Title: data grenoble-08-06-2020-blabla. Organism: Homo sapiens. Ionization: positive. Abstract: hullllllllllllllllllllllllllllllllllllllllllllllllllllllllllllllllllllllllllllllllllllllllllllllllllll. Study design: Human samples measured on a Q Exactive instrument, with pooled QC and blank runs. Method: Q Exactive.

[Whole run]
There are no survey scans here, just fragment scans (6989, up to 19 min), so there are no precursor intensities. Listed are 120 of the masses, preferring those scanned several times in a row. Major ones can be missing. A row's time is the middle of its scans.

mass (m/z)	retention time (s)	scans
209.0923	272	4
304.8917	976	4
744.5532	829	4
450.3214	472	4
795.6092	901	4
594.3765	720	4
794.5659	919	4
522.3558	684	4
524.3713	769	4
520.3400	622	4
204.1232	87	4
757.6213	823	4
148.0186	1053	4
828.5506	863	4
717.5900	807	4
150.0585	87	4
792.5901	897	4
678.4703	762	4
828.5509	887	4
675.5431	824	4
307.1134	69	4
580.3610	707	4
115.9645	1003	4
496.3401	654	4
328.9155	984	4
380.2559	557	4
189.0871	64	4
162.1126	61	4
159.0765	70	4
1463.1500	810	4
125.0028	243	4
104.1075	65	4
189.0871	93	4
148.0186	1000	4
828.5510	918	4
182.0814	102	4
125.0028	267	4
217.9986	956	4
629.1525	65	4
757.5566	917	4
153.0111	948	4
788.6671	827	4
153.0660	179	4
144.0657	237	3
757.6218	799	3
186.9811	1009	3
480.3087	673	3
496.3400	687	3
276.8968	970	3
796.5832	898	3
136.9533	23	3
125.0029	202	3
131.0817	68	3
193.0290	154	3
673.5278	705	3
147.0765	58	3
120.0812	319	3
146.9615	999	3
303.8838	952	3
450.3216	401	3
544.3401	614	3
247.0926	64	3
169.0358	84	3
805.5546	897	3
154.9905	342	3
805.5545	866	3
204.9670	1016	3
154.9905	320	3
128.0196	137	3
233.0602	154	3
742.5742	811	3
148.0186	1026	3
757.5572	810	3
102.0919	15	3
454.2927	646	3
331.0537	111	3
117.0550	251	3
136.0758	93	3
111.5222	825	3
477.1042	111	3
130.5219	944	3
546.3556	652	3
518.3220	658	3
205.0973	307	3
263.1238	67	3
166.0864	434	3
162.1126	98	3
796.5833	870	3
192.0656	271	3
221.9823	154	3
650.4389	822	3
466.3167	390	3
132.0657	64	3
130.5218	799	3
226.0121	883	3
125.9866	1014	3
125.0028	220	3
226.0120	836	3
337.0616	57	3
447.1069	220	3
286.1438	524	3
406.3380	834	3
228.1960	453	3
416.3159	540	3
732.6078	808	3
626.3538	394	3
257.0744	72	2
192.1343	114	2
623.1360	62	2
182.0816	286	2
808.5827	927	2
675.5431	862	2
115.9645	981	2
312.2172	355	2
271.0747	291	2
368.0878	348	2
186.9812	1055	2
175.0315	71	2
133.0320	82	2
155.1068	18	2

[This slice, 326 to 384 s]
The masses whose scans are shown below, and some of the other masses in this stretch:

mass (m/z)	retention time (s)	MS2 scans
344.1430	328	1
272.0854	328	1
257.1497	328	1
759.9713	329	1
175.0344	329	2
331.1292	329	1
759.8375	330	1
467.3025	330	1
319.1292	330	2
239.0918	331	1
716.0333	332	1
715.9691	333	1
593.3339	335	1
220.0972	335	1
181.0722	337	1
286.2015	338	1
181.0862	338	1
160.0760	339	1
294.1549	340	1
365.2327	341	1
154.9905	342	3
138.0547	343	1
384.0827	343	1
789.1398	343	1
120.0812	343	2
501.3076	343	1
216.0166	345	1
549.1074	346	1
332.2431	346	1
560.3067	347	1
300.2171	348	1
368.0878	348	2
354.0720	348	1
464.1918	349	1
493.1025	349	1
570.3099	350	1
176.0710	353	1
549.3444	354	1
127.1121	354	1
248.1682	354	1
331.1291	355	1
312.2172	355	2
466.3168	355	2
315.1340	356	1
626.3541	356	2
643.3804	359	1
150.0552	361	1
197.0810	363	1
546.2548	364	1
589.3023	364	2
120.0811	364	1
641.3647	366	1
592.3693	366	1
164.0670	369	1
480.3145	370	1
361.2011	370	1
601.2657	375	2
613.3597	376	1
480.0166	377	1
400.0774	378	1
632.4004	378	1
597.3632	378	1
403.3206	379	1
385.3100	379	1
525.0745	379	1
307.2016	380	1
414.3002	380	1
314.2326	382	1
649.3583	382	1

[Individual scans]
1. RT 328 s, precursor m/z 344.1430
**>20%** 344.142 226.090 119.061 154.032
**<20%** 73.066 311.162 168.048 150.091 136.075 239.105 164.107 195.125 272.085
Level 2: C18H21N3O2S | [M+H]+ | COCCCOc1ccnc(CSc2nc3ccccc3[nH]2)c1C. Belongs to Organoheterocyclic compounds / Benzimidazoles.
Assigned peaks:
344.142 = C18H22N3O2S+ precursor
168.048 = C8H10NOS+
164.107 = C10H14NO+
154.032 = C7H8NOS+
150.091 = C9H12NO+
136.075 = C8H10NO+
119.061 = C7H7N2+
73.066 = C4H9O+

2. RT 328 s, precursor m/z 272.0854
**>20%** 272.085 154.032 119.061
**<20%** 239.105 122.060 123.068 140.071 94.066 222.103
[M+H]+ of C14H13N3OS, probably Cc1c(CSc2nc3ccccc3[nH]2)[nH]ccc1=O. Estimated probability 0.72. Class: Benzimidazoles.
Possible structures for C14H13N3OS [M+H]+ (probability):
Cc1c(CSc2nc3ccccc3[nH]2)[nH]ccc1=O, p=0.72
not listed, p=0.28
Assigned peaks:
272.085 = C14H14N3OS+ precursor
154.032 = C7H8NOS+
123.068 = C7H9NO+•
122.060 = C7H8NO+
119.061 = C7H7N2+

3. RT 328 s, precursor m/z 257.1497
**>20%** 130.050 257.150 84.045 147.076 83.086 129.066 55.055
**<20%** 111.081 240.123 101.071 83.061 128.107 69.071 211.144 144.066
Ion C12H21N2O4+, likely [M+H]+ of C12H20N2O4; structure open. Estimated probability 0.74. Class: Carboxylic acids and derivatives.
Possible structures for C12H20N2O4 [M+H]+ (probability):
N(2)-[(2E)-3-methylhex-2-enoyl]-glutamine, CCCC(C)=CC(=O)NC(CCC(N)=O)C(=O)O, p=0.17
5-amino-2-(hept-2-enoylamino)-5-oxopentanoic acid, CCCCC=CC(=O)NC(CCC(N)=O)C(=O)O (in silico), p=0.06
not listed, p=0.77
Assigned peaks:
257.150 = C12H21N2O4+ precursor
240.123 = C12H18NO4+ (NH3 lost)
147.076 = C5H11N2O3+
130.050 = C5H8NO3+
129.066 = C5H9N2O2+
128.107 = C7H14NO+
111.081 = C7H11O+
101.071 = C4H9N2O+
84.045 = C4H6NO+
83.086 = C6H11+
83.061 = C4H7N2+
69.071 = C5H9+
55.055 = C4H7+

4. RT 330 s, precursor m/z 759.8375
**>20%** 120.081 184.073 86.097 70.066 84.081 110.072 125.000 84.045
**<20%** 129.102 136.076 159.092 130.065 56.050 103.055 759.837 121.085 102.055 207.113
Low-mass fragments fit 159.092 C10H11N2+, 136.076 C8H10NO+, 130.065 C9H8N+, 129.102 C6H13N2O+, 120.081 C8H10N+, 110.072 C5H8N3+, 103.055 C8H7+, 102.055 C4H8NO2+, 86.097 C5H12N+, 84.081 C5H10N+, 84.045 C4H6NO+, 70.066 C4H8N+.

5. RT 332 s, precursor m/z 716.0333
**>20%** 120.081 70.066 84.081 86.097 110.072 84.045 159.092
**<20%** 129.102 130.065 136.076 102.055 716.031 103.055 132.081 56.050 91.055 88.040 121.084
Low-mass fragments fit 136.076 C8H10NO+, 132.081 C9H10N+, 130.065 C9H8N+, 129.102 C6H13N2O+, 120.081 C8H10N+, 110.072 C5H8N3+, 103.055 C8H7+, 102.055 C4H8NO2+, 91.055 C7H7+, 88.040 C3H6NO2+, 86.097 C5H12N+, 84.081 C5H10N+, 84.045 C4H6NO+, 70.066 C4H8N+.

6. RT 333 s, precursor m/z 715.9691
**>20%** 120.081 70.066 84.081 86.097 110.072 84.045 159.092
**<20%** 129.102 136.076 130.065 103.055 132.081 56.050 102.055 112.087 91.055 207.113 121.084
Low-mass fragments fit 136.076 C8H10NO+, 132.081 C9H10N+, 130.065 C9H8N+, 129.102 C6H13N2O+, 120.081 C8H10N+, 112.087 C5H10N3+, 110.072 C5H8N3+, 103.055 C8H7+, 102.055 C4H8NO2+, 91.055 C7H7+, 86.097 C5H12N+, 84.081 C5H10N+, 84.045 C4H6NO+, 70.066 C4H8N+.

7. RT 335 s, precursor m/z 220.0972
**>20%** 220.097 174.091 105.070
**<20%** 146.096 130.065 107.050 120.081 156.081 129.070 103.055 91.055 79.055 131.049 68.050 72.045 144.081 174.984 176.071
The ion is C12H14NO3+. Estimated probability 0.98. Class: Carboxylic acids and derivatives.
Assigned peaks:
220.097 = C12H14NO3+ precursor
174.091 = C11H12NO+ (CH2O2 lost)
156.081 = C11H10N+ (CH2O2 + H2O lost)
146.096 = C10H12N+ (C2H2O3 lost)
131.049 = C9H7O+ (C3H7NO2 lost)
130.065 = C9H8N+ (C3H6O3 lost)
129.070 = C10H9+ (C2H5NO3 lost)
120.081 = C8H10N+
107.050 = C7H7O+
105.070 = C8H9+
103.055 = C8H7+
91.055 = C7H7+
79.055 = C6H7+
72.045 = C3H6NO+
68.050 = C4H6N+

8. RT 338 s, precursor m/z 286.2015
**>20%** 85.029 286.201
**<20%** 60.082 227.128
The ion is C15H28NO4+. Estimated probability 1.00.
Assigned peaks:
286.201 = C15H28NO4+ precursor
227.128 = C12H19O4+ (C3H9N lost)
85.029 = C4H5O2+
60.082 = C3H10N+

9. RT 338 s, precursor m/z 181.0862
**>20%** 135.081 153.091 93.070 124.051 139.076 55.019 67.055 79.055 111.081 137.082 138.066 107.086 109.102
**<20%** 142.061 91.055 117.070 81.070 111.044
The ion is C10H13O3+. Estimated probability 1.00.
Assigned peaks:
153.091 = C9H13O2+ (CO lost)
139.076 = C8H11O2+ (C2H2O lost)
135.081 = C9H11O+ (CH2O2 lost)
117.070 = C9H9+ (CH2O2 + H2O lost)
111.081 = C7H11O+ (C3H2O2 lost)
111.044 = C6H7O2+ (C4H6O lost)
109.102 = C8H13+ (C2O3 lost)
107.086 = C8H11+ (C2H2O3 lost)
93.070 = C7H9+ (C3H4O3 lost)
91.055 = C7H7+ (C3H6O3 lost)
81.070 = C6H9+
79.055 = C6H7+
67.055 = C5H7+
55.019 = C3H3O+

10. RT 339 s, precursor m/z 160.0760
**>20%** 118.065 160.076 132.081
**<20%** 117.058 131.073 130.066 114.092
Indole-3-acetaldehyde, C10H9NO, [M+H]+, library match (level 2). SMILES O=CCc1c[nH]c2ccccc12.
Assigned peaks:
160.076 = C10H10NO+ precursor
132.081 = C9H10N+ (CO lost)
130.066 = C9H8N+ indolylmethyl (quinolinium)
118.065 = C8H8N+ (C2H2O lost)

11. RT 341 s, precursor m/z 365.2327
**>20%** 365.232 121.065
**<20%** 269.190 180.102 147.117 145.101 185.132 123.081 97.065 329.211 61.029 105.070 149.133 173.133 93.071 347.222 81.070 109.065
Ion C21H33O5+, likely [M+H]+ of C21H32O5; structure open. Estimated probability 0.97. Class: Steroids and steroid derivatives.
Possible structures for C21H32O5 [M+H]+ (probability):
20alpha-Dihydrocortisol, CC12CCC(=O)C=C1CCC1C2C(O)CC2(C)C1CCC2(O)C(O)CO, p=0.46
CC12C(=CC(=O)CC1O)CCC1C2CCC2(C)C1CCC2(O)C(O)CO, p=0.08
not listed, p=0.46
Assigned peaks:
365.232 = C21H33O5+ precursor
269.190 = C19H25O+
185.132 = C14H17+
173.133 = C13H17+
149.133 = C11H17+
147.117 = C11H15+
145.101 = C11H13+
123.081 = C8H11O+
121.065 = C8H9O+
109.065 = C7H9O+
105.070 = C8H9+
97.065 = C6H9O+
93.071 = C7H9+
81.070 = C6H9+
61.029 = C2H5O2+

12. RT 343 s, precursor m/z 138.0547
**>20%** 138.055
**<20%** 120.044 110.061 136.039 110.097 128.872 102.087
Ion formula probably C7H8NO2+. Estimated probability 0.80.
Assigned peaks:
138.055 = C7H8NO2+ precursor
120.044 = C7H6NO+ (H2O lost)
110.061 = C6H8NO+ (CO lost)

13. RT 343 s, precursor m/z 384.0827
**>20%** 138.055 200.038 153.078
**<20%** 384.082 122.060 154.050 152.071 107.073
[M+H]+ of Pantoprazole (C16H15F2N3O4S); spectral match. COc1ccnc(CS(=O)c2nc3ccc(OC(F)F)cc3[nH]2)c1OC. Class: Organoheterocyclic compounds / Benzimidazoles.
Assigned peaks:
384.082 = C16H16F2N3O4S+ precursor
153.078 = C8H11NO2+•
152.071 = C8H10NO2+
138.055 = C7H8NO2+
122.060 = C7H8NO+

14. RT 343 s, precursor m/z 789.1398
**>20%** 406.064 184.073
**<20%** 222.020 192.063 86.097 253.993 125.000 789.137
Comes out with scan 13, and together they fit one molecule, C16H15F2N3O4S, as [M+H]+ there and [2M+Na]+ here. The ion is then C32H30F4N6NaO8S2+.
Assigned peaks:
789.137 = C32H30F4N6NaO8S2+ precursor
86.097 = C5H12N+

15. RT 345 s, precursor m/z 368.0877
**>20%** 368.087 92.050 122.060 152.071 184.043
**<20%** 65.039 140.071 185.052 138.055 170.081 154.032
C16H15F2N3O3S, seen as [M+H]+. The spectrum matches Pantoprazole sulfide, FC(F)Oc1ccc2[nH]c(SCc3nccc(OC)c3OC)nc2c1 (MSI level 2).
Assigned peaks:
368.087 = C16H16F2N3O3S+ precursor
184.043 = C8H10NO2S+
152.071 = C8H10NO2+
138.055 = C7H8NO2+
122.060 = C7H8NO+

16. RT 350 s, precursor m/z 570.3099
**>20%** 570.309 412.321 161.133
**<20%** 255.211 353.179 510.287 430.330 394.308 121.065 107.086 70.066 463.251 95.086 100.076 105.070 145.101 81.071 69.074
Ion C29H48NO8S+, likely [M+H]+ of C29H47NO8S; structure open. Estimated probability 0.91. Class: Steroids and steroid derivatives.
Assigned peaks:
570.309 = C29H48NO8S+ precursor
463.251 = C26H39O5S+
394.308 = C24H42O4+•
353.179 = C19H29O4S+
255.211 = C19H27+
161.133 = C12H17+
145.101 = C11H13+
121.065 = C8H9O+
107.086 = C8H11+
105.070 = C8H9+
100.076 = C5H10NO+
95.086 = C7H11+
81.071 = C6H9+
70.066 = C4H8N+

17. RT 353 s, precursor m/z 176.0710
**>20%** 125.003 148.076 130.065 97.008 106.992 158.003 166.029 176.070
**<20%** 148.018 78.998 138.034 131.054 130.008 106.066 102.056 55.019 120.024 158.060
The ion is C10H10NO2+.

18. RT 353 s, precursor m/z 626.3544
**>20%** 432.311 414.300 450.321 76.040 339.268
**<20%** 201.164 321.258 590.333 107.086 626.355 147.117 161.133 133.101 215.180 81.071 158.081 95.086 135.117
[M+H]+ of C32H51NO11; a weak lead is Glycochenodeoxycholic acid 3-glucuronide, CC(CCC(=O)NCC(=O)O)C1CCC2C3C(O)CC4CC(OC5OC(C(=O)O)C(O)C(O)C5O)CCC4(C)C3CCC12C or something close to it. Estimated probability 0.52. Class: Steroids and steroid derivatives.
Possible structures for C32H51NO11 [M+H]+ (probability):
Glycochenodeoxycholic acid 3-glucuronide, CC(CCC(=O)NCC(=O)O)C1CCC2C3C(O)CC4CC(OC5OC(C(=O)O)C(O)C(O)C5O)CCC4(C)C3CCC12C, p=0.30
CC(CCC(=O)NCC(=O)O)C1CCC2C3CCC4CC(OC5OC(C(=O)O)C(O)C(O)C5O)CCC4(C)C3CC(O)C12C (in silico), p=0.04
not listed, p=0.66
Assigned peaks:
626.355 = C32H52NO11+ precursor
590.333 = C32H48NO9+ (2 H2O lost)
215.180 = C16H23+
201.164 = C15H21+
161.133 = C12H17+
158.081 = C7H12NO3+
147.117 = C11H15+
135.117 = C10H15+
133.101 = C10H13+
107.086 = C8H11+
95.086 = C7H11+
81.071 = C6H9+
76.040 = C2H6NO2+

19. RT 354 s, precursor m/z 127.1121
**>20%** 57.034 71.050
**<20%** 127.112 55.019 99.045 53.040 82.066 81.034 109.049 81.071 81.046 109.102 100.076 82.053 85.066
Ion C8H15O+, likely [M+H]+ of C8H14O; structure open. Estimated probability 0.95.
Possible structures for C8H14O [M+H]+ (probability):
octenal, CCCCCC=CC=O, p=0.46
Oct-1-en-3-one, C=CC(=O)CCCCC, p=0.20
5-methylhept-1-en-3-one, C=CC(=O)CC(C)CC, p=0.04
not listed, p=0.30
Assigned peaks:
127.112 = C8H15O+ precursor
81.071 = C6H9+ (C2H6O lost)
71.050 = C4H7O+ (C4H8 lost)
57.034 = C3H5O+ (C5H10 lost)
55.019 = C3H3O+ (C5H12 lost)
53.040 = C4H5+ (C4H10O lost)

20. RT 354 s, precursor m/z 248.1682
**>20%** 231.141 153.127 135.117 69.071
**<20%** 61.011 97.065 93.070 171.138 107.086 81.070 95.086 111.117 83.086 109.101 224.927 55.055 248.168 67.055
The ion is C12H26NO2S+. Estimated probability 0.98.
Assigned peaks:
248.168 = C12H26NO2S+ precursor
231.141 = C12H23O2S+ (NH3 lost)
171.138 = C10H19O2+ (C2H7NS lost)
153.127 = C10H17O+
135.117 = C10H15+
111.117 = C8H15+
109.101 = C8H13+
107.086 = C8H11+
97.065 = C6H9O+
95.086 = C7H11+
93.070 = C7H9+
83.086 = C6H11+
81.070 = C6H9+
69.071 = C5H9+
67.055 = C5H7+
61.011 = C2H5S+
55.055 = C4H7+

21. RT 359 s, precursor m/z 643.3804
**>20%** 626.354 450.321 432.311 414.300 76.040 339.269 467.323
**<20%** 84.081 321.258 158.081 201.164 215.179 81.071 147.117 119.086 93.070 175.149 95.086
Comes out with scan 18, and together they fit one molecule, C32H51NO11, as [M+H]+ there and [M+NH4]+ here. So this ion is probably C32H55N2O11+.
Possible structures for C32H51NO11 [M+NH4]+ (probability):
Glycochenodeoxycholic acid 3-glucuronide, CC(CCC(=O)NCC(=O)O)C1CCC2C3C(O)CC4CC(OC5OC(C(=O)O)C(O)C(O)C5O)CCC4(C)C3CCC12C, p=0.18
not listed, p=0.82
Assigned peaks:
626.354 = C32H52NO11+ (NH3 lost)
467.323 = C23H47O9+
339.269 = C24H35O+
201.164 = C15H21+
175.149 = C13H19+
158.081 = C7H12NO3+
147.117 = C11H15+
119.086 = C9H11+
95.086 = C7H11+
93.070 = C7H9+
84.081 = C5H10N+
81.071 = C6H9+
76.040 = C2H6NO2+

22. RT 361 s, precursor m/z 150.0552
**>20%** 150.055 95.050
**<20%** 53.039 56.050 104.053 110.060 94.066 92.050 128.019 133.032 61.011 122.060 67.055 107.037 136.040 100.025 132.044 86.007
The ion is C8H8NO2+. Estimated probability 1.00.
Assigned peaks:
150.055 = C8H8NO2+ precursor
136.040 = C7H6NO2+ (CH2 lost)
132.044 = C8H6NO+ (H2O lost)
122.060 = C7H8NO+ (CO lost)
107.037 = C6H5NO+•
95.050 = C6H7O+ (C2HNO lost)
94.066 = C6H8N+ (C2O2 lost)
92.050 = C6H6N+ (C2H2O2 lost)
67.055 = C5H7+ (C3HNO2 lost)
53.039 = C4H5+ (C4H3NO2 lost)

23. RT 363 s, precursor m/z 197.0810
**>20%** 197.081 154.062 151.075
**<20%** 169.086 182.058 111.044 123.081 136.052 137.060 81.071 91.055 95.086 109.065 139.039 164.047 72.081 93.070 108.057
Ion C10H13O4+, likely [M+H]+ of C10H12O4; structure open. Estimated probability 0.96.
Possible structures for C10H12O4 [M+H]+ (probability):
2,6-dimethoxy-3,5-dimethylcyclohexa-2,5-diene-1,4-dione, COC1=C(C)C(=O)C(C)=C(OC)C1=O, p=0.07
Aurantiogliocladin, COC1=C(OC)C(=O)C(C)=C(C)C1=O, p=0.05
4,5-dimethoxy-3,6-dimethylcyclohexa-3,5-diene-1,2-dione, COC1=C(C)C(=O)C(=O)C(C)=C1OC, p=0.04
not listed, p=0.84
Assigned peaks:
197.081 = C10H13O4+ precursor
182.058 = C9H10O4+•
169.086 = C9H13O3+ (CO lost)
154.062 = C8H10O3+•
151.075 = C9H11O2+ (CH2O2 lost)
139.039 = C7H7O3+ (C3H6O lost)
137.060 = C8H9O2+ (C2H4O2 lost)
136.052 = C8H8O2+•
123.081 = C8H11O+ (C2H2O3 lost)
111.044 = C6H7O2+ (C4H6O2 lost)
109.065 = C7H9O+ (C3H4O3 lost)
95.086 = C7H11+
93.070 = C7H9+
91.055 = C7H7+
81.071 = C6H9+

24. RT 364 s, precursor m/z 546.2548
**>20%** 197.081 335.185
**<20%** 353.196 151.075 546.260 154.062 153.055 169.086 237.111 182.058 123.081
Ion C25H40NO12+, likely [M+NH4]+ of C25H36O12; structure open. Estimated probability 0.91.
Assigned peaks:
546.260 = C25H40NO12+ precursor
197.081 = C10H13O4+
169.086 = C9H13O3+
153.055 = C8H9O3+
151.075 = C9H11O2+

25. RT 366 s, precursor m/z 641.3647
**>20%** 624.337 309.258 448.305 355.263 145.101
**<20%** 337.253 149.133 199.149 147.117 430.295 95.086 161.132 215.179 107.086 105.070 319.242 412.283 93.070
Ion C32H53N2O11+, likely [M+NH4]+ of C32H49NO11; structure open. Estimated probability 0.92.
Possible structures for C32H49NO11 [M+NH4]+ (probability):
CC(CCC(=O)NCC(=O)O)C1CCC2C3CCC4CC(OC(=O)C(O)C(O)C(O)C(O)C=O)CCC4(C)C3CC(=O)C12C (in silico), p=0.08
CC(CCC(=O)NCC(=O)O)C1CCC2C3CCC4CC(OC5OC(C(=O)O)C(O)C(O)C5O)CCC4(C)C3CC(=O)C12C (in silico), p=0.06
not listed, p=0.86
Assigned peaks:
337.253 = C24H33O+
319.242 = C24H31+
309.258 = C23H33+
199.149 = C15H19+
161.132 = C12H17+
149.133 = C11H17+
147.117 = C11H15+
145.101 = C11H13+
107.086 = C8H11+
105.070 = C8H9+
95.086 = C7H11+
93.070 = C7H9+

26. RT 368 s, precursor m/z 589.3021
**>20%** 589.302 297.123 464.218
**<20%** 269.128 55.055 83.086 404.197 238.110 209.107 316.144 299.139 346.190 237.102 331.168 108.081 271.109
Ion C33H41N4O6+, likely [M+H]+ of C33H40N4O6; structure open.

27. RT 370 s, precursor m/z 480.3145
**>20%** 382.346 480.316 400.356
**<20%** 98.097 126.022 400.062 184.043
Low-mass fragments fit 98.097 C6H12N+. Tentative formulas, best first: C27H46NO4S+, score 0.42.

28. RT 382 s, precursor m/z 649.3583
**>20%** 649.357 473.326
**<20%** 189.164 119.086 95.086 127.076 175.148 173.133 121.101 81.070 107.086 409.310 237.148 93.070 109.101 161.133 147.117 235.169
Ion C35H53O11+, likely [M+H]+ of C35H52O11; structure open.

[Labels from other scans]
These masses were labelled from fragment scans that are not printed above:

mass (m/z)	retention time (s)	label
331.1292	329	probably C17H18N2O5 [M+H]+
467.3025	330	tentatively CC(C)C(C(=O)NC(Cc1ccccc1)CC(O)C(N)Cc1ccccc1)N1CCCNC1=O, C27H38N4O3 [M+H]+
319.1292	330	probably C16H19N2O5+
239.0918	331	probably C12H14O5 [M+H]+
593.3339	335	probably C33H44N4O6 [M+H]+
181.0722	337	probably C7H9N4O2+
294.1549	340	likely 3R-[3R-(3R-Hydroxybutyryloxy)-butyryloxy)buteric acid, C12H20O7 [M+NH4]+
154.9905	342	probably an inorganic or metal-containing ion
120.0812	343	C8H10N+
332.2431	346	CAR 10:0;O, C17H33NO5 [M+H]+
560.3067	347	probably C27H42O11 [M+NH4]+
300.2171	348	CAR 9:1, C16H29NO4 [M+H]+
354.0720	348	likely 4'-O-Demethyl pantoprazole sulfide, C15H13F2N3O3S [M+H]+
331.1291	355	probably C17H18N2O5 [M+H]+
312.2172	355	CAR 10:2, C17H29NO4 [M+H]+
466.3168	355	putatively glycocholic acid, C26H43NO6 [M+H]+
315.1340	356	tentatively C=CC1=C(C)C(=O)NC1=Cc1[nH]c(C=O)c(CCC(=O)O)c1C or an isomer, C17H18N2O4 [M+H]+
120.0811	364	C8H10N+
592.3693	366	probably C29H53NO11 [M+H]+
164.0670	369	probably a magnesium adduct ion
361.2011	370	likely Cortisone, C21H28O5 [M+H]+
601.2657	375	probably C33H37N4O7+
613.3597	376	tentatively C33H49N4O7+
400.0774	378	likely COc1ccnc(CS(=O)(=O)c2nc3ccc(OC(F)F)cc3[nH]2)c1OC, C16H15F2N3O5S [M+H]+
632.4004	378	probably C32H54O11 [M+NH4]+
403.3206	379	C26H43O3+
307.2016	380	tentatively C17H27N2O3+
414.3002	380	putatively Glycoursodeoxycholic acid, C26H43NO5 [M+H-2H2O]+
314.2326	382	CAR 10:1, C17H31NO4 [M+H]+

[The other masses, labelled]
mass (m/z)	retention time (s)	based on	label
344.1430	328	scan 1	putatively COCCCOc1ccnc(CSc2nc3ccccc3[nH]2)c1C, C18H21N3O2S [M+H]+
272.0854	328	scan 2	likely Cc1c(CSc2nc3ccccc3[nH]2)[nH]ccc1=O, C14H13N3OS [M+H]+
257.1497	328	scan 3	probably C12H20N2O4 [M+H]+
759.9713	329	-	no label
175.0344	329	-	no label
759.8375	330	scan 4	no label
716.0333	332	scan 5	no label
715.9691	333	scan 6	no label
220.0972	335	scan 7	C12H14NO3+
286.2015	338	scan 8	C15H28NO4+
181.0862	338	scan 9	C10H13O3+
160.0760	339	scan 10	putatively Indole-3-acetaldehyde, C10H9NO [M+H]+
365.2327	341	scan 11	probably C21H32O5 [M+H]+
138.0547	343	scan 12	tentatively C7H8NO2+
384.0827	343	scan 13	putatively Pantoprazole, C16H15F2N3O4S [M+H]+
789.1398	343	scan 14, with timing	probably [2M+Na]+ of the molecule that gives 384.0827 (putatively Pantoprazole)
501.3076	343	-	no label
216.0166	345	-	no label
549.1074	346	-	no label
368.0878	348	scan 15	putatively Pantoprazole sulfide, C16H15F2N3O3S [M+H]+
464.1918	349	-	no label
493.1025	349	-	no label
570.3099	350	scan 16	probably C29H47NO8S [M+H]+
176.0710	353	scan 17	probably C10H10NO2+
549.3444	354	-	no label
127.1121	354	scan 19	probably C8H14O [M+H]+
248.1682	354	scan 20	C12H26NO2S+
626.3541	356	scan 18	tentatively Glycochenodeoxycholic acid 3-glucuronide or an isomer, C32H51NO11 [M+H]+
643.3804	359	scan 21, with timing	probably [M+NH4]+ of the molecule that gives 626.3541 (tentatively Glycochenodeoxycholic acid 3-glucuronide or an isomer)
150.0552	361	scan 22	C8H8NO2+
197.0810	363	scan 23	probably C10H12O4 [M+H]+
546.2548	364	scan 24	probably C25H36O12 [M+NH4]+
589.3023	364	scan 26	probably C33H40N4O6 [M+H]+
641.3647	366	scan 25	probably C32H49NO11 [M+NH4]+
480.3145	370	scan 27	no label
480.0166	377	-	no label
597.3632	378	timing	probably [M+H-H2O]+ of the molecule that gives 632.4004 (C32H54O11)
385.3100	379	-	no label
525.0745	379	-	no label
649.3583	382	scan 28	probably C35H52O11 [M+H]+

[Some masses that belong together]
- At 343 s, 2 masses probably come from one molecule, putatively Pantoprazole (C16H15F2N3O4S): 384.0827 [M+H]+ and 789.1398 [2M+Na]+.
- At 356 s, 2 masses probably come from one molecule, tentatively Glycochenodeoxycholic acid 3-glucuronide or an isomer (C32H51NO11): 626.3541 [M+H]+ and 643.3804 [M+NH4]+.
- At 378 s, 2 masses probably come from one molecule, C32H54O11: 632.4004 [M+NH4]+ and 597.3632 [M+H-H2O]+.